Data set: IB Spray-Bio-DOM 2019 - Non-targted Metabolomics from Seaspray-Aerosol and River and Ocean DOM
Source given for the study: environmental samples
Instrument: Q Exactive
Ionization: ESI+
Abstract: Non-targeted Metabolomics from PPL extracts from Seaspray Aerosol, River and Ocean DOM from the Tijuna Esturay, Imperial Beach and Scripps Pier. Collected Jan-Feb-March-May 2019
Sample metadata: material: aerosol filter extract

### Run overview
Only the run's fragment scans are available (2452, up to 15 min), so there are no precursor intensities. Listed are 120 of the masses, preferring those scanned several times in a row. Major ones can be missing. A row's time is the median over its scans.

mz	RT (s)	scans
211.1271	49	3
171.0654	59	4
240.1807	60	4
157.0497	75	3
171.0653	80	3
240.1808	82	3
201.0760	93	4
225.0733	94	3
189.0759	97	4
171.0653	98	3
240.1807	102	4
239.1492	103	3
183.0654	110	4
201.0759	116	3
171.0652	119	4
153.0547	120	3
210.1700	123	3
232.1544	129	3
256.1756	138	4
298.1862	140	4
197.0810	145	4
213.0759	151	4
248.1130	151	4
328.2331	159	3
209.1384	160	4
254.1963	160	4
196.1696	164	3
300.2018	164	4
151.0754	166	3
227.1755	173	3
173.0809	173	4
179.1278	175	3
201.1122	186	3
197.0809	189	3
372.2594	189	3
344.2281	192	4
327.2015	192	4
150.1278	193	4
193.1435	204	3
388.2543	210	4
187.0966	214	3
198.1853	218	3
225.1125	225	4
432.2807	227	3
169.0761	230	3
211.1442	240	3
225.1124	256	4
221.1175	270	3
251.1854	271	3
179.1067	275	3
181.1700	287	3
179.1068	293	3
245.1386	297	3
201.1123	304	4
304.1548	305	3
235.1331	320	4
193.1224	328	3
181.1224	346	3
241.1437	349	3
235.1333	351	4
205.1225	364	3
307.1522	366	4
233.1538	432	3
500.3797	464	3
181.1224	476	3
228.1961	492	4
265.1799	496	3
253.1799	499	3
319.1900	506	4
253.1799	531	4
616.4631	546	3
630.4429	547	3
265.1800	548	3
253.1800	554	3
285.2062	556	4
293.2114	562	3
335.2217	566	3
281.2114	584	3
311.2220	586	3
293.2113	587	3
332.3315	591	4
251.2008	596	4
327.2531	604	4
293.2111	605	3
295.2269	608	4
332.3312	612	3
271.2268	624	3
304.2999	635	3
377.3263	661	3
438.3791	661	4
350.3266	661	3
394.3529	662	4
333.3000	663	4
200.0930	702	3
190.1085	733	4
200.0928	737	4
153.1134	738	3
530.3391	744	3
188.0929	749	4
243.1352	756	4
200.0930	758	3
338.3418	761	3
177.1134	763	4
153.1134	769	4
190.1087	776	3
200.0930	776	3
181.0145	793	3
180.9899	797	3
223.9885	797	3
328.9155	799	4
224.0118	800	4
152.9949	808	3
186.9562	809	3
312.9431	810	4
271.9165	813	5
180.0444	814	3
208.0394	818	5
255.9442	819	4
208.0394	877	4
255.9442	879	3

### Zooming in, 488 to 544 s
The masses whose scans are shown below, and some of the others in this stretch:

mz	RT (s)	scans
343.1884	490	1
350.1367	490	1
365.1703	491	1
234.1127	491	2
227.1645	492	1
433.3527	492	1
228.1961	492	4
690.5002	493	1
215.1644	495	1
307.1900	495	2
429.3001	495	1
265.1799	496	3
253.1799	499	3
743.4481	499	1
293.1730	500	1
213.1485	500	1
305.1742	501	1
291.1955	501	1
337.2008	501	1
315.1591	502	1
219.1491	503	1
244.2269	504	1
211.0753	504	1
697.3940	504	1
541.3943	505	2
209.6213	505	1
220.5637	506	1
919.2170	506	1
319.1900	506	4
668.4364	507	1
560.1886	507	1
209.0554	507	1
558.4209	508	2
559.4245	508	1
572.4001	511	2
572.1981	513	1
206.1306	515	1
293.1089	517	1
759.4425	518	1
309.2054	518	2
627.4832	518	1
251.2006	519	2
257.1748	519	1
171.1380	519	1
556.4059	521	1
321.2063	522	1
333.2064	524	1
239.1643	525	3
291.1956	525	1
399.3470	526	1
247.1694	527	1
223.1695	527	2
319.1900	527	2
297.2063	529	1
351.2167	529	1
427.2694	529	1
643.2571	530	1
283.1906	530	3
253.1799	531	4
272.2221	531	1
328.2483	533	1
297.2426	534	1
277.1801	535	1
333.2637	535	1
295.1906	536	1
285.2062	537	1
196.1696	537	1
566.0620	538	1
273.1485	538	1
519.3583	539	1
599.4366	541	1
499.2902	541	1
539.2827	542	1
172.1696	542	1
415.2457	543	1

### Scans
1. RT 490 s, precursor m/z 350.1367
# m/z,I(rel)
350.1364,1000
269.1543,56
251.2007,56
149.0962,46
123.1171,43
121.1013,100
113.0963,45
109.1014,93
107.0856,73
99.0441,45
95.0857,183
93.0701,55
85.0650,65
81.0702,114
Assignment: Ion C19H21NNaO4+, likely [M+Na]+ of C19H21NO4; structure open. Another ion of the same compound would help confirm this. (p = 0.77).
Assigned peaks:
- 350.1364 C19H21NNaO4+ precursor
- 269.1543 C18H21O2+ (loss of CNNaO2)
- 149.0962 C10H13O+
- 123.1171 C9H15+
- 113.0963 C7H13O+
- 109.1014 C8H13+
- 107.0856 C8H11+
- 99.0441 C5H7O2+
- 95.0857 C7H11+
- 93.0701 C7H9+
- 85.0650 C5H9O+
- 81.0702 C6H9+

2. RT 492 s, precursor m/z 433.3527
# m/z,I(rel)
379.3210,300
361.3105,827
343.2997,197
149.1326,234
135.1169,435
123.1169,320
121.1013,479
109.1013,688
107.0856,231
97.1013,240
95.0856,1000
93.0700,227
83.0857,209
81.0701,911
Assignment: Ion C24H49O6+, likely [M+H]+ of C24H48O6; structure open. (p = 0.99).
Assigned peaks:
- 379.3210 C24H43O3+ (loss of 3 H2O)
- 361.3105 C24H41O2+
- 343.2997 C24H39O+
- 149.1326 C11H17+
- 135.1169 C10H15+
- 123.1169 C9H15+
- 109.1013 C8H13+
- 107.0856 C8H11+
- 97.1013 C7H13+
- 95.0856 C7H11+
- 93.0700 C7H9+
- 83.0857 C6H11+
- 81.0701 C6H9+

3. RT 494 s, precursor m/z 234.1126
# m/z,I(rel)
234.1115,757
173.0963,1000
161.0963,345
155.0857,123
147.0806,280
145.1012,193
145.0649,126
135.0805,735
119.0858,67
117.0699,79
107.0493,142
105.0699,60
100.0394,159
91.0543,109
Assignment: Ion C13H16NO3+, likely [M+H]+ of C13H15NO3; structure open. (p = 0.96). Class: Phenol ethers.
Assigned peaks:
- 234.1115 C13H16NO3+ precursor
- 173.0963 C12H13O+ (loss of CH3NO2)
- 161.0963 C11H13O+ (loss of C2H3NO2)
- 155.0857 C12H11+ (loss of CH5NO3)
- 147.0806 C10H11O+ (loss of C3H5NO2)
- 145.1012 C11H13+ (loss of C2H3NO3)
- 145.0649 C10H9O+ (loss of C3H7NO2)
- 119.0858 C9H11+ (loss of C4H5NO3)
- 117.0699 C9H9+ (loss of C4H7NO3)
- 107.0493 C7H7O+ (loss of C6H9NO2)
- 105.0699 C8H9+ (loss of C5H7NO3)
- 100.0394 C4H6NO2+ (loss of C9H10O)
- 91.0543 C7H7+ (loss of C6H9NO3)

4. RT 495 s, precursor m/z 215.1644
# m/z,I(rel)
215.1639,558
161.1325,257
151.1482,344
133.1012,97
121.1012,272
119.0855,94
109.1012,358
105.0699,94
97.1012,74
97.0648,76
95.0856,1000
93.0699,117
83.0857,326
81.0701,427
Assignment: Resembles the [M+H]+ spectrum of 3-Hydroxydecanoic acid (CCCCCCCC(O)CC(=O)O, m/z 189.1485); the precursor differs by +C2H2. 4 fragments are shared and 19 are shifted. Ion C12H23O3+, neutral C12H22O3. Most simply C2H2 more (two carbons and a double bond), position undetermined. The formula is firmer than the structure.
Assigned peaks:
- 215.1639 C12H23O3+ precursor
- 161.1325 C12H17+ (loss of 3 H2O)
- 119.0855 C9H11+
- 109.1012 C8H13+ (loss of C4H10O3)
- 105.0699 C8H9+
- 97.1012 C7H13+ (loss of C5H10O3)
- 97.0648 C6H9O+ (loss of C6H14O2)
- 95.0856 C7H11+ (loss of C5H12O3)
- 93.0699 C7H9+
- 83.0857 C6H11+ (loss of C6H12O3)
- 81.0701 C6H9+ (loss of C6H14O3)

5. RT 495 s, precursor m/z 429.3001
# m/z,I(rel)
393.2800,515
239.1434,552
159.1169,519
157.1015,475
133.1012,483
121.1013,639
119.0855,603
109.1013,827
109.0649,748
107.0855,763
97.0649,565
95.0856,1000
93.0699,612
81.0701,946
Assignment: The ion is C27H41O4+. (p = 1.00).
Assigned peaks:
- 393.2800 C27H37O2+ (loss of 2 H2O)
- 239.1434 C17H19O+ (loss of C10H22O3)
- 159.1169 C12H15+
- 157.1015 C12H13+
- 119.0855 C9H11+
- 109.1013 C8H13+
- 109.0649 C7H9O+
- 107.0855 C8H11+
- 97.0649 C6H9O+
- 95.0856 C7H11+
- 93.0699 C7H9+
- 81.0701 C6H9+

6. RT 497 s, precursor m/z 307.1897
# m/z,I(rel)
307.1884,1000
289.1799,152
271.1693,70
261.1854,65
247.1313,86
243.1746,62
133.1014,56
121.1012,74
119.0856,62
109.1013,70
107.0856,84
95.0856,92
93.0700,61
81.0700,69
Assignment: Losses from the precursor: H2O to 289.1799, 2 H2O to 271.1693, CH2O2 to 261.1854, CH2O2 + H2O to 243.1746. Low-mass fragments fit 119.0856 C9H11+, 109.1013 C8H13+, 107.0856 C8H11+, 95.0856 C7H11+, 93.0700 C7H9+, 81.0700 C6H9+.

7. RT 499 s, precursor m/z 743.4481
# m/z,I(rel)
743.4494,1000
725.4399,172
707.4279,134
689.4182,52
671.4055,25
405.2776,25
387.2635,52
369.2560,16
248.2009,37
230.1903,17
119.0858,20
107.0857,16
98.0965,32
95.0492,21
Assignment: Losses from the precursor: 2 H2O to 707.4279. Low-mass fragments fit 119.0858 C9H11+, 107.0857 C8H11+, 98.0965 C6H12N+, 95.0492 C6H7O+.

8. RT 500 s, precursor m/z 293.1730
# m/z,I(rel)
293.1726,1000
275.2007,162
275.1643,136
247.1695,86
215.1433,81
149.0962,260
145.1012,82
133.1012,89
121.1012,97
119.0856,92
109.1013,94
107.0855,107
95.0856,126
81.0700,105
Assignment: Low-mass fragments fit 149.0962 C10H13O+, 145.1012 C11H13+, 119.0856 C9H11+, 109.1013 C8H13+, 107.0855 C8H11+, 95.0856 C7H11+, 81.0700 C6H9+.

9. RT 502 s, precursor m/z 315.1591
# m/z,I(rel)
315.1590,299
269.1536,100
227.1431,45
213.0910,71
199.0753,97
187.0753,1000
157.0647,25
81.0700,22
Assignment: The ion is C19H23O4+. (p = 1.00). Class: Prenol lipids.
Assigned peaks:
- 315.1590 C19H23O4+ precursor
- 269.1536 C18H21O2+ (loss of CH2O2)
- 227.1431 C16H19O+ (loss of C3H4O3)
- 213.0910 C14H13O2+ (loss of C5H10O2)
- 199.0753 C13H11O2+ (loss of C6H12O2)
- 187.0753 C12H11O2+ (loss of C7H12O2)

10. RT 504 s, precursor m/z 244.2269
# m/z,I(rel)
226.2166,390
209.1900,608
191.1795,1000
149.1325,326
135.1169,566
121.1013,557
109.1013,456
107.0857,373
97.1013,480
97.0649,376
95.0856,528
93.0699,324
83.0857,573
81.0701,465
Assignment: The ion is C14H30NO2+. (p = 1.00).
Assigned peaks:
- 226.2166 C14H28NO+ (loss of H2O)
- 209.1900 C14H25O+ (loss of H2O + NH3)
- 191.1795 C14H23+ (loss of 2 H2O + NH3)
- 149.1325 C11H17+
- 109.1013 C8H13+
- 107.0857 C8H11+
- 97.1013 C7H13+ (loss of C7H17NO2)
- 97.0649 C6H9O+
- 95.0856 C7H11+
- 93.0699 C7H9+
- 83.0857 C6H11+ (loss of C8H19NO2)
- 81.0701 C6H9+

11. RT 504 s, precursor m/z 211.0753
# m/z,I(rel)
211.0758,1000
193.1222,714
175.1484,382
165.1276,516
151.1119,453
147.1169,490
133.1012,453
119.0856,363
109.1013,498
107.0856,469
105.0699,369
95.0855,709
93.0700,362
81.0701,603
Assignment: Ion C14H11O2+, likely [M+H]+ of C14H10O2; structure open.

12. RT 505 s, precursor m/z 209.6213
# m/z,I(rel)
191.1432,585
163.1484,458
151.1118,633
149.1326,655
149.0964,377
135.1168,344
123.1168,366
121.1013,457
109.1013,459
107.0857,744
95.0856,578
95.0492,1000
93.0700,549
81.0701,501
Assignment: No annotation.

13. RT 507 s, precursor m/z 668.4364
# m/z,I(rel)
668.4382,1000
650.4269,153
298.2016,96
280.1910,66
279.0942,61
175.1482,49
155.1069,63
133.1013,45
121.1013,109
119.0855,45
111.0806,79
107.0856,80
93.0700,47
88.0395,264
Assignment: The ion is C36H62NO10+. (p = 0.99).
Assigned peaks:
- 668.4382 C36H62NO10+ precursor
- 650.4269 C36H60NO9+ (loss of H2O)
- 298.2016 C16H28NO4+
- 280.1910 C16H26NO3+
- 175.1482 C13H19+
- 155.1069 C9H15O2+
- 119.0855 C9H11+
- 111.0806 C7H11O+
- 107.0856 C8H11+
- 93.0700 C7H9+
- 88.0395 C3H6NO2+

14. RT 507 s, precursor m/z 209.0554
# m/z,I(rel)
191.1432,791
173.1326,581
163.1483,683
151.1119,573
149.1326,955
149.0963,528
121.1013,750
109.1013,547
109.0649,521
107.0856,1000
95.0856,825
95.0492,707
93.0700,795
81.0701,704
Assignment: Low-mass fragments fit 109.0649 C7H9O+, 95.0492 C6H7O+.

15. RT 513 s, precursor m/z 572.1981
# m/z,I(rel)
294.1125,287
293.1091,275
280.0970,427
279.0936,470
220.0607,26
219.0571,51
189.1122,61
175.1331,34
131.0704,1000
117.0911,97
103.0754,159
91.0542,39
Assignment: Low-mass fragments fit 131.0704 C6H11O3+, 117.0911 C6H13O2+, 103.0754 C5H11O2+.

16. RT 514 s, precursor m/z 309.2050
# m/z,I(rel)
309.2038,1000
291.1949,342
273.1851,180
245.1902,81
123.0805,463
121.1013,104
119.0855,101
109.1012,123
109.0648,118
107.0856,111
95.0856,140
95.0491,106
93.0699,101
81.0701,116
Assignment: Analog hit: FA 18:2;O3 | [M+H-2H2O]+ | delta +15.9949 | +O. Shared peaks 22, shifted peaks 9. Ion formula C18H29O4+. Treat the relationship as a lead only.
Assigned peaks:
- 309.2038 C18H29O4+ precursor
- 291.1949 C18H27O3+ (loss of H2O)
- 273.1851 C18H25O2+ (loss of 2 H2O)
- 245.1902 C17H25O+ (loss of CH2O2 + H2O)
- 119.0855 C9H11+ (loss of C9H18O4)
- 109.1012 C8H13+
- 109.0648 C7H9O+
- 107.0856 C8H11+
- 95.0856 C7H11+
- 95.0491 C6H7O+
- 93.0699 C7H9+
- 81.0701 C6H9+

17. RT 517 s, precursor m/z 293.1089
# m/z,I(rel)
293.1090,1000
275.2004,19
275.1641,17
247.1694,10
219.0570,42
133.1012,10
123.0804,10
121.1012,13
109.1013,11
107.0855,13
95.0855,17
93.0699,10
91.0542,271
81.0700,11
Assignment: Best ion formula, uncertain: C19H18OP+.

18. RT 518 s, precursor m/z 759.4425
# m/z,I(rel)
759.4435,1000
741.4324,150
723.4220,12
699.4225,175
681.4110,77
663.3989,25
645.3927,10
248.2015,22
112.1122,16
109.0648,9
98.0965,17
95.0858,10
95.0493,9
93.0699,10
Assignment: Losses from the precursor: H2O to 741.4324, C2H4O2 to 699.4225. Formula candidates: C41H63N2O11+ 0.68. The first would be C41H62N2O11 as [M+H]+. Assuming C41H63N2O11+: assigned ions: 741.4324 C41H61N2O10+, 723.4220 C41H59N2O9+, 699.4225 C39H59N2O9+, 681.4110 C39H57N2O8+, 248.2015 C16H26NO+, 112.1122 C7H14N+, 109.0648 C7H9O+, 98.0965 C6H12N+, 95.0858 C7H11+, 95.0493 C6H7O+, 93.0699 C7H9+.

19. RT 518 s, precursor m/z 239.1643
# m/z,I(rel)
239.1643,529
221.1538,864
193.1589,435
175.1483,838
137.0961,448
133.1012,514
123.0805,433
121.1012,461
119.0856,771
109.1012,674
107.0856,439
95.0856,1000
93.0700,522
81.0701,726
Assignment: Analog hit: 5-hydroxyculmorin | CC1(C)C(O)CCC2(C)C3C(O)CC2(C)C(O)C31 | [M+H-H2O]+ | delta +1.9793 | +O -CH2. (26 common, 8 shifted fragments) That gives C14H23O3+. Treat the relationship as a lead only.
Assigned peaks:
- 239.1643 C14H23O3+ precursor
- 221.1538 C14H21O2+ (loss of H2O)
- 193.1589 C13H21O+ (loss of CH2O2)
- 175.1483 C13H19+ (loss of CH2O2 + H2O)
- 137.0961 C9H13O+ (loss of C5H10O2)
- 119.0856 C9H11+ (loss of C5H12O3)
- 109.1012 C8H13+ (loss of C6H10O3)
- 107.0856 C8H11+ (loss of C6H12O3)
- 95.0856 C7H11+ (loss of C7H12O3)
- 93.0700 C7H9+ (loss of C7H14O3)
- 81.0701 C6H9+ (loss of C8H14O3)

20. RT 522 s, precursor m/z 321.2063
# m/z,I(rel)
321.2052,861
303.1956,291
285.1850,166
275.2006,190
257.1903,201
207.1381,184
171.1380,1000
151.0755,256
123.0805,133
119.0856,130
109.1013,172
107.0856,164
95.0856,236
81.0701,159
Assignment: The ion is C19H29O4+. (p = 0.99).
Assigned peaks:
- 321.2052 C19H29O4+ precursor
- 303.1956 C19H27O3+ (loss of H2O)
- 285.1850 C19H25O2+ (loss of 2 H2O)
- 275.2006 C18H27O2+ (loss of CH2O2)
- 257.1903 C18H25O+ (loss of CH2O2 + H2O)
- 207.1381 C13H19O2+ (loss of C6H10O2)
- 171.1380 C10H19O2+ (loss of C9H10O2)
- 151.0755 C9H11O2+ (loss of C10H18O2)
- 119.0856 C9H11+
- 109.1013 C8H13+
- 107.0856 C8H11+
- 95.0856 C7H11+
- 81.0701 C6H9+

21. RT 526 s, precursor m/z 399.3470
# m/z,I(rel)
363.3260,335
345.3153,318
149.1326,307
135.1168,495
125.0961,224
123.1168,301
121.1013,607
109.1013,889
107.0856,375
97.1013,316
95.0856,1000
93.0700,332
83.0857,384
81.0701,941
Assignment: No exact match. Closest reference: 8-hydroxy-8-(3-octyloxiran-2-yl)octanoic acid, CCCCCCCCC1OC1C(O)CCCCCCC(=O)O ([M+H]+ 315.2530), shifted by +84.0939 (+C6H12). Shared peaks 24, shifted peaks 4. That gives C24H46O4 ([M+H]+). The formula is firmer than the structure.
Assigned peaks:
- 363.3260 C24H43O2+ (loss of 2 H2O)
- 345.3153 C24H41O+ (loss of 3 H2O)
- 149.1326 C11H17+
- 135.1168 C10H15+
- 123.1168 C9H15+
- 109.1013 C8H13+
- 107.0856 C8H11+
- 97.1013 C7H13+
- 95.0856 C7H11+
- 93.0700 C7H9+
- 83.0857 C6H11+
- 81.0701 C6H9+

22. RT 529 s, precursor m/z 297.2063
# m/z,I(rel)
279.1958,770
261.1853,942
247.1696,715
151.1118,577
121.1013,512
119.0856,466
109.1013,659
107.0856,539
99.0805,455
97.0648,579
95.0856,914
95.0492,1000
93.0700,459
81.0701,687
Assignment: The ion is C17H29O4+. (p = 0.99).
Assigned peaks:
- 279.1958 C17H27O3+ (loss of H2O)
- 261.1853 C17H25O2+ (loss of 2 H2O)
- 247.1696 C16H23O2+
- 151.1118 C10H15O+ (loss of C7H14O3)
- 119.0856 C9H11+ (loss of C8H18O4)
- 109.1013 C8H13+ (loss of C9H16O4)
- 107.0856 C8H11+ (loss of C9H18O4)
- 99.0805 C6H11O+ (loss of C11H18O3)
- 97.0648 C6H9O+
- 95.0856 C7H11+
- 95.0492 C6H7O+
- 93.0700 C7H9+
- 81.0701 C6H9+

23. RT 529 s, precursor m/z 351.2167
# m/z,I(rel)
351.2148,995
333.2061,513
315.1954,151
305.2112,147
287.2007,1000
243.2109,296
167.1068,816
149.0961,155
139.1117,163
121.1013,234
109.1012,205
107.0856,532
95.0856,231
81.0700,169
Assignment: Ion C20H31O5+, likely [M+H]+ of C20H30O5; structure open. (p = 0.92).
Assigned peaks:
- 351.2148 C20H31O5+ precursor
- 333.2061 C20H29O4+ (loss of H2O)
- 315.1954 C20H27O3+ (loss of 2 H2O)
- 305.2112 C19H29O3+ (loss of CH2O2)
- 287.2007 C19H27O2+ (loss of CH2O2 + H2O)
- 243.2109 C18H27+ (loss of C2H4O5)
- 167.1068 C10H15O2+ (loss of C10H16O3)
- 149.0961 C10H13O+
- 139.1117 C9H15O+
- 109.1012 C8H13+
- 107.0856 C8H11+
- 95.0856 C7H11+
- 81.0700 C6H9+

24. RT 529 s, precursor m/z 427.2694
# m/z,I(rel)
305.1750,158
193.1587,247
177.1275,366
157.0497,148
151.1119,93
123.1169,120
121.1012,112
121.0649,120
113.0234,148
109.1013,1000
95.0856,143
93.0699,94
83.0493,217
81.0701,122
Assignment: Ion C23H39O7+, likely [M+H]+ of C23H38O7; structure open. (p = 0.85).
Assigned peaks:
- 193.1587 C13H21O+
- 177.1275 C12H17O+
- 157.0497 C7H9O4+
- 151.1119 C10H15O+
- 123.1169 C9H15+
- 121.0649 C8H9O+
- 113.0234 C5H5O3+
- 109.1013 C8H13+
- 95.0856 C7H11+
- 93.0699 C7H9+
- 83.0493 C5H7O+
- 81.0701 C6H9+

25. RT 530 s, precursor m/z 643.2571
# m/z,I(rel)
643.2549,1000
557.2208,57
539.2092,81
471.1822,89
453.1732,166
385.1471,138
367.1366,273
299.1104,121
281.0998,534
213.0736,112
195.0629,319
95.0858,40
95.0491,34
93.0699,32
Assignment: Likely CC(O)CC(=O)OC(C)CC(=O)OC(C)CC(=O)OC(C)CC(=O)OC(C)CC(=O)OC(C)CC(=O)OC(C)CC(=O)O (C28H44O15, [M+Na]+). (p = 0.77).
Assigned peaks:
- 643.2549 C28H44NaO15+ precursor
- 557.2208 C24H38NaO13+ (loss of C4H6O2)
- 539.2092 C24H36NaO12+ (loss of C4H8O3)
- 453.1732 C20H30NaO10+ (loss of C8H14O5)
- 385.1471 C16H26NaO9+
- 367.1366 C16H24NaO8+
- 299.1104 C12H20NaO7+
- 281.0998 C12H18NaO6+
- 213.0736 C8H14NaO5+
- 195.0629 C8H12NaO4+
- 95.0858 C7H11+
- 95.0491 C6H7O+
- 93.0699 C7H9+
Structure candidates for C28H44O15 [M+Na]+, most likely first:
- CC(O)CC(=O)OC(C)CC(=O)OC(C)CC(=O)OC(C)CC(=O)OC(C)CC(=O)OC(C)CC(=O)OC(C)CC(=O)O: 77%
- not listed: 23%

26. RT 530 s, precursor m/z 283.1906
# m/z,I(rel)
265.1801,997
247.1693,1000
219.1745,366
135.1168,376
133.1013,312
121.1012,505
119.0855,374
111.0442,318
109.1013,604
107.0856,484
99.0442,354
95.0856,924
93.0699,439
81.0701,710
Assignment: The ion is C16H27O4+. (p = 0.99).
Assigned peaks:
- 265.1801 C16H25O3+ (loss of H2O)
- 247.1693 C16H23O2+ (loss of 2 H2O)
- 219.1745 C15H23O+ (loss of CH2O2 + H2O)
- 135.1168 C10H15+ (loss of C6H12O4)
- 119.0855 C9H11+ (loss of C7H16O4)
- 111.0442 C6H7O2+ (loss of C10H20O2)
- 109.1013 C8H13+ (loss of C8H14O4)
- 107.0856 C8H11+ (loss of C8H16O4)
- 99.0442 C5H7O2+ (loss of C11H20O2)
- 95.0856 C7H11+ (loss of C9H16O4)
- 93.0699 C7H9+ (loss of C9H18O4)
- 81.0701 C6H9+

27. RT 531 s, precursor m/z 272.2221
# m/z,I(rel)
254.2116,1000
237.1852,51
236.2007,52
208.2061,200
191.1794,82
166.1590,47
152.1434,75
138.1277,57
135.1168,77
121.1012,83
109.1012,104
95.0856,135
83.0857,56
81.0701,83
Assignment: Ion C15H30NO3+, likely [M+H]+ of C15H29NO3; structure open. (p = 0.98).
Assigned peaks:
- 254.2116 C15H28NO2+ (loss of H2O)
- 237.1852 C15H25O2+ (loss of H2O + NH3)
- 236.2007 C15H26NO+ (loss of 2 H2O)
- 208.2061 C14H26N+ (loss of CH2O2 + H2O)
- 191.1794 C14H23+
- 166.1590 C11H20N+ (loss of C4H10O3)
- 152.1434 C10H18N+ (loss of C5H12O3)
- 138.1277 C9H16N+ (loss of C6H14O3)
- 135.1168 C10H15+
- 109.1012 C8H13+ (loss of C7H17NO3)
- 95.0856 C7H11+ (loss of C8H19NO3)
- 83.0857 C6H11+ (loss of C9H19NO3)
- 81.0701 C6H9+ (loss of C9H21NO3)
Structure candidates for C15H29NO3 [M+H]+, most likely first:
- 15-amino-15-oxopentadecanoic acid, NC(=O)CCCCCCCCCCCCCC(=O)O (in silico): 16%
- not listed: 84%

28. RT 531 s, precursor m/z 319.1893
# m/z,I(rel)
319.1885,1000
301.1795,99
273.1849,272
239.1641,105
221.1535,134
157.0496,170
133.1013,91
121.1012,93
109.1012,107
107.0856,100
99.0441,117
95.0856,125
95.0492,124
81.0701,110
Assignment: Losses from the precursor: H2O to 301.1795, CH2O2 to 273.1849. Low-mass fragments fit 157.0496 C7H9O4+, 109.1012 C8H13+, 107.0856 C8H11+, 99.0441 C5H7O2+, 95.0856 C7H11+, 95.0492 C6H7O+, 81.0701 C6H9+. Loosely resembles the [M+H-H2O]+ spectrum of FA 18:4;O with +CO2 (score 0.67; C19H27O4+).

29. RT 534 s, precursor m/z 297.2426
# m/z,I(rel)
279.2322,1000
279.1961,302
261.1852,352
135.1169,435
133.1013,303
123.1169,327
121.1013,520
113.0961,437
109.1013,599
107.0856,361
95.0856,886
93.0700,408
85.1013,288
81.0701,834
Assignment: The ion is C18H33O3+. (p = 1.00).
Assigned peaks:
- 279.2322 C18H31O2+ (loss of H2O)
- 135.1169 C10H15+ (loss of C8H18O3)
- 123.1169 C9H15+ (loss of C9H18O3)
- 113.0961 C7H13O+ (loss of C11H20O2)
- 109.1013 C8H13+ (loss of C10H20O3)
- 107.0856 C8H11+ (loss of C10H22O3)
- 95.0856 C7H11+
- 93.0700 C7H9+
- 85.1013 C6H13+
- 81.0701 C6H9+

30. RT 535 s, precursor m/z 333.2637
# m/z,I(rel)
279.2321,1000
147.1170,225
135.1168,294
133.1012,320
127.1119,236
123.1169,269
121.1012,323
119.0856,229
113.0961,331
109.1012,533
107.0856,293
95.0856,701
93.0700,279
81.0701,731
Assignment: Ion C18H37O5+, likely [M+H]+ of C18H36O5; structure open. (p = 0.98).
Assigned peaks:
- 279.2321 C18H31O2+ (loss of 3 H2O)
- 147.1170 C11H15+
- 135.1168 C10H15+
- 127.1119 C8H15O+
- 123.1169 C9H15+
- 119.0856 C9H11+
- 113.0961 C7H13O+
- 109.1012 C8H13+
- 107.0856 C8H11+
- 95.0856 C7H11+
- 93.0700 C7H9+
- 81.0701 C6H9+
Structure candidates for C18H36O5 [M+H]+, most likely first:
- 9,11,12-trihydroxyoctadecanoic acid, CCCCCCC(O)C(O)CC(O)CCCCCCCC(=O)O: 9%
- 10,11,12-trihydroxyoctadecanoic acid, CCCCCCC(O)C(O)C(O)CCCCCCCCC(=O)O: 6%
- 9,10,12-trihydroxyoctadecanoic acid, CCCCCCC(O)CC(O)C(O)CCCCCCCC(=O)O: 5%
- not listed: 80%

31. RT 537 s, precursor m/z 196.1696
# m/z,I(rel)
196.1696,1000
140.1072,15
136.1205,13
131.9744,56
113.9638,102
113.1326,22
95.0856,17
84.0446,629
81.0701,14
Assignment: Ion C12H22NO+, likely [M+H]+ of C12H21NO; structure open. (p = 0.72).
Assigned peaks:
- 196.1696 C12H22NO+ precursor
- 84.0446 C4H6NO+ (loss of C8H16)

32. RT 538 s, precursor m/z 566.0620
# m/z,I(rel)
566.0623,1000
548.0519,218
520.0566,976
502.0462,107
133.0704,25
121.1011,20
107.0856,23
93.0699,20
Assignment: Losses from the precursor: H2O to 548.0519, CH2O2 to 520.0566, CH2O2 + H2O to 502.0462. Formula candidates: C19H20NO19+ 0.13.

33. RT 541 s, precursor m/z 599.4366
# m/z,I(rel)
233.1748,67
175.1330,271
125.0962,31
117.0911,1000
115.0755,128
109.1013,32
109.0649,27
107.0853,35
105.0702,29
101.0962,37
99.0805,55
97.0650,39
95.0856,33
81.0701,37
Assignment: [M+H]+ of C30H62O11: PPG (10), CC(O)COC(C)COC(C)COC(C)COC(C)COC(C)COC(C)COC(C)COC(C)COC(C)CO, or an isomer much like it. (p = 0.94).
Assigned peaks:
- 233.1748 C12H25O4+
- 175.1330 C9H19O3+
- 117.0911 C6H13O2+
- 115.0755 C6H11O2+
- 99.0805 C6H11O+
Structure candidates for C30H62O11 [M+H]+, most likely first:
- PPG (10), CC(O)COC(C)COC(C)COC(C)COC(C)COC(C)COC(C)COC(C)COC(C)COC(C)CO: 49%
- CC(O)COC(C)COC(C)COC(C)COC(C)COCC(C)OCC(C)OCC(C)OCC(C)OCC(C)O: 9%
- not listed: 42%

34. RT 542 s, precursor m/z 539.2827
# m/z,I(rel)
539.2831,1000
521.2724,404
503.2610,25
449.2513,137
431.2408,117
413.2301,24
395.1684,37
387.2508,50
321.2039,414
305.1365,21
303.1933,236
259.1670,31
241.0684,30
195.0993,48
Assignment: Ion C26H44NaO10+, likely [M+Na]+ of C26H44O10; structure open. (p = 0.97).
Assigned peaks:
- 539.2831 C26H44NaO10+ precursor
- 521.2724 C26H42NaO9+ (loss of H2O)
- 449.2513 C23H38NaO7+ (loss of C3H6O3)
- 431.2408 C23H36NaO6+ (loss of C3H8O4)
- 395.1684 C18H28NaO8+ (loss of C8H16O2)
- 387.2508 C22H36NaO4+ (loss of C4H8O6)
- 321.2039 C17H30NaO4+
- 305.1365 C15H22NaO5+
- 303.1933 C17H28NaO3+
- 259.1670 C15H24NaO2+
- 241.0684 C9H14NaO6+
- 195.0993 C9H16NaO3+

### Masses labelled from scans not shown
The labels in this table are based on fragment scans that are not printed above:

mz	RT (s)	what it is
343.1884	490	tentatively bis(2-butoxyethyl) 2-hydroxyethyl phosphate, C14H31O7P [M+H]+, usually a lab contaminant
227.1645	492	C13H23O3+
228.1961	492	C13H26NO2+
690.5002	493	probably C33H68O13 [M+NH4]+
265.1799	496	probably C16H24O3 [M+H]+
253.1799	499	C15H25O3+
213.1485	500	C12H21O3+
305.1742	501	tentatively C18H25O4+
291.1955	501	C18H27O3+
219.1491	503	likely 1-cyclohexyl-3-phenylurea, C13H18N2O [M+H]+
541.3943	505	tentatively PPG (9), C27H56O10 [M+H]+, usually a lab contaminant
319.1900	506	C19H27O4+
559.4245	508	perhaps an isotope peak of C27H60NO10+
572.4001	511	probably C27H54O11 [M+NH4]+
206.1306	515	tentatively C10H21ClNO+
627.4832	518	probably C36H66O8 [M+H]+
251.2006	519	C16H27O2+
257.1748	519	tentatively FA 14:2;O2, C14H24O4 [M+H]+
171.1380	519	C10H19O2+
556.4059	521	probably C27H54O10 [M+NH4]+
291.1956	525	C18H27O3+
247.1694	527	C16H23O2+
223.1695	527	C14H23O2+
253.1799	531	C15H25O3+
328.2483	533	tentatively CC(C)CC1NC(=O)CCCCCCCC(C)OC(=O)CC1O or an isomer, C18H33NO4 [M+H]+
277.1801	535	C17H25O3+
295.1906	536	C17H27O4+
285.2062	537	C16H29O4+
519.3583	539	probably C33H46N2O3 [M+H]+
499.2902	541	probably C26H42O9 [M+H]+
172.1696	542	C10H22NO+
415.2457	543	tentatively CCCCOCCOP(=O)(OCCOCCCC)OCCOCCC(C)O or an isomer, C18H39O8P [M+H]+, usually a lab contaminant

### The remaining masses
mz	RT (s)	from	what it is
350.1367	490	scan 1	probably C19H21NO4 [M+Na]+
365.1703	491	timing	probably [M+Na]+ of the molecule that gives 343.1884 (tentatively bis(2-butoxyethyl) 2-hydroxyethyl phosphate), usually a lab contaminant
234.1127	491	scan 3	probably C13H15NO3 [M+H]+
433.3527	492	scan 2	probably C24H48O6 [M+H]+
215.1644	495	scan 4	probably C12H22O3 [M+H]+
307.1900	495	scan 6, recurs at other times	unassigned (perhaps background, or a peak's tail)
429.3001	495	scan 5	C27H41O4+
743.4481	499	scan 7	unassigned
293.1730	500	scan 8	unassigned
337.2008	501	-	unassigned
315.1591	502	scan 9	C19H23O4+
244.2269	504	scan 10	C14H30NO2+
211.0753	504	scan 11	probably C14H10O2 [M+H]+
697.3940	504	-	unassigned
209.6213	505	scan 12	unassigned
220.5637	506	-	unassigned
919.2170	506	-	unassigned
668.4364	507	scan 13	C36H62NO10+
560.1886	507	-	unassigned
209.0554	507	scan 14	unassigned
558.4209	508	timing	probably [M+NH4]+ of the molecule that gives 541.3943 (tentatively PPG (9)), usually a lab contaminant
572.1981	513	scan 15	unassigned
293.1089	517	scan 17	tentatively C19H18OP+
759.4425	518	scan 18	unassigned
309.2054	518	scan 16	C18H29O4+
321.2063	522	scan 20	C19H29O4+
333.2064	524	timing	probably [M+H-H2O]+ of the molecule that gives 351.2167 (C20H30O5)
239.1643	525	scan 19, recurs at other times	C14H23O3+ (perhaps background, or a peak's tail)
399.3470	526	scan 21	probably C24H46O4 [M+H]+
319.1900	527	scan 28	unassigned
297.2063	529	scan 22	C17H29O4+
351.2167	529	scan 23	probably C20H30O5 [M+H]+
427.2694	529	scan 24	probably C23H38O7 [M+H]+
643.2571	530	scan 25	likely CC(O)CC(=O)OC(C)CC(=O)OC(C)CC(=O)OC(C)CC(=O)OC(C)CC(=O)OC(C)CC(=O)OC(C)CC(=O)O, C28H44O15 [M+Na]+, usually a lab contaminant
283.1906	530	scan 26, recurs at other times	C16H27O4+ (perhaps background, or a peak's tail)
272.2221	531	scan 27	probably C15H29NO3 [M+H]+
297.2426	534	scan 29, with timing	probably [M+H-2H2O]+ of the molecule that gives 333.2637 (C18H36O5)
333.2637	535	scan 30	probably C18H36O5 [M+H]+
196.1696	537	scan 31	probably C12H21NO [M+H]+
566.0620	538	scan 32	unassigned
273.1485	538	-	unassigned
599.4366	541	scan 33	PPG (10) or an isomer, C30H62O11 [M+H]+, usually a lab contaminant
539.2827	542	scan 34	probably C26H44O10 [M+Na]+

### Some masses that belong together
- At 490 s, 2 masses probably come from one molecule, tentatively bis(2-butoxyethyl) 2-hydroxyethyl phosphate (C14H31O7P), usually a lab contaminant: 343.1884 [M+H]+ and 365.1703 [M+Na]+.
- At 505 s, 2 masses probably come from one molecule, tentatively PPG (9) (C27H56O10), usually a lab contaminant: 541.3943 [M+H]+ and 558.4209 [M+NH4]+.
- At 529 s, 2 masses probably come from one molecule, C20H30O5: 351.2167 [M+H]+ and 333.2064 [M+H-H2O]+.
- At 535 s, 2 masses probably come from one molecule, C18H36O5: 333.2637 [M+H]+ and 297.2426 [M+H-2H2O]+.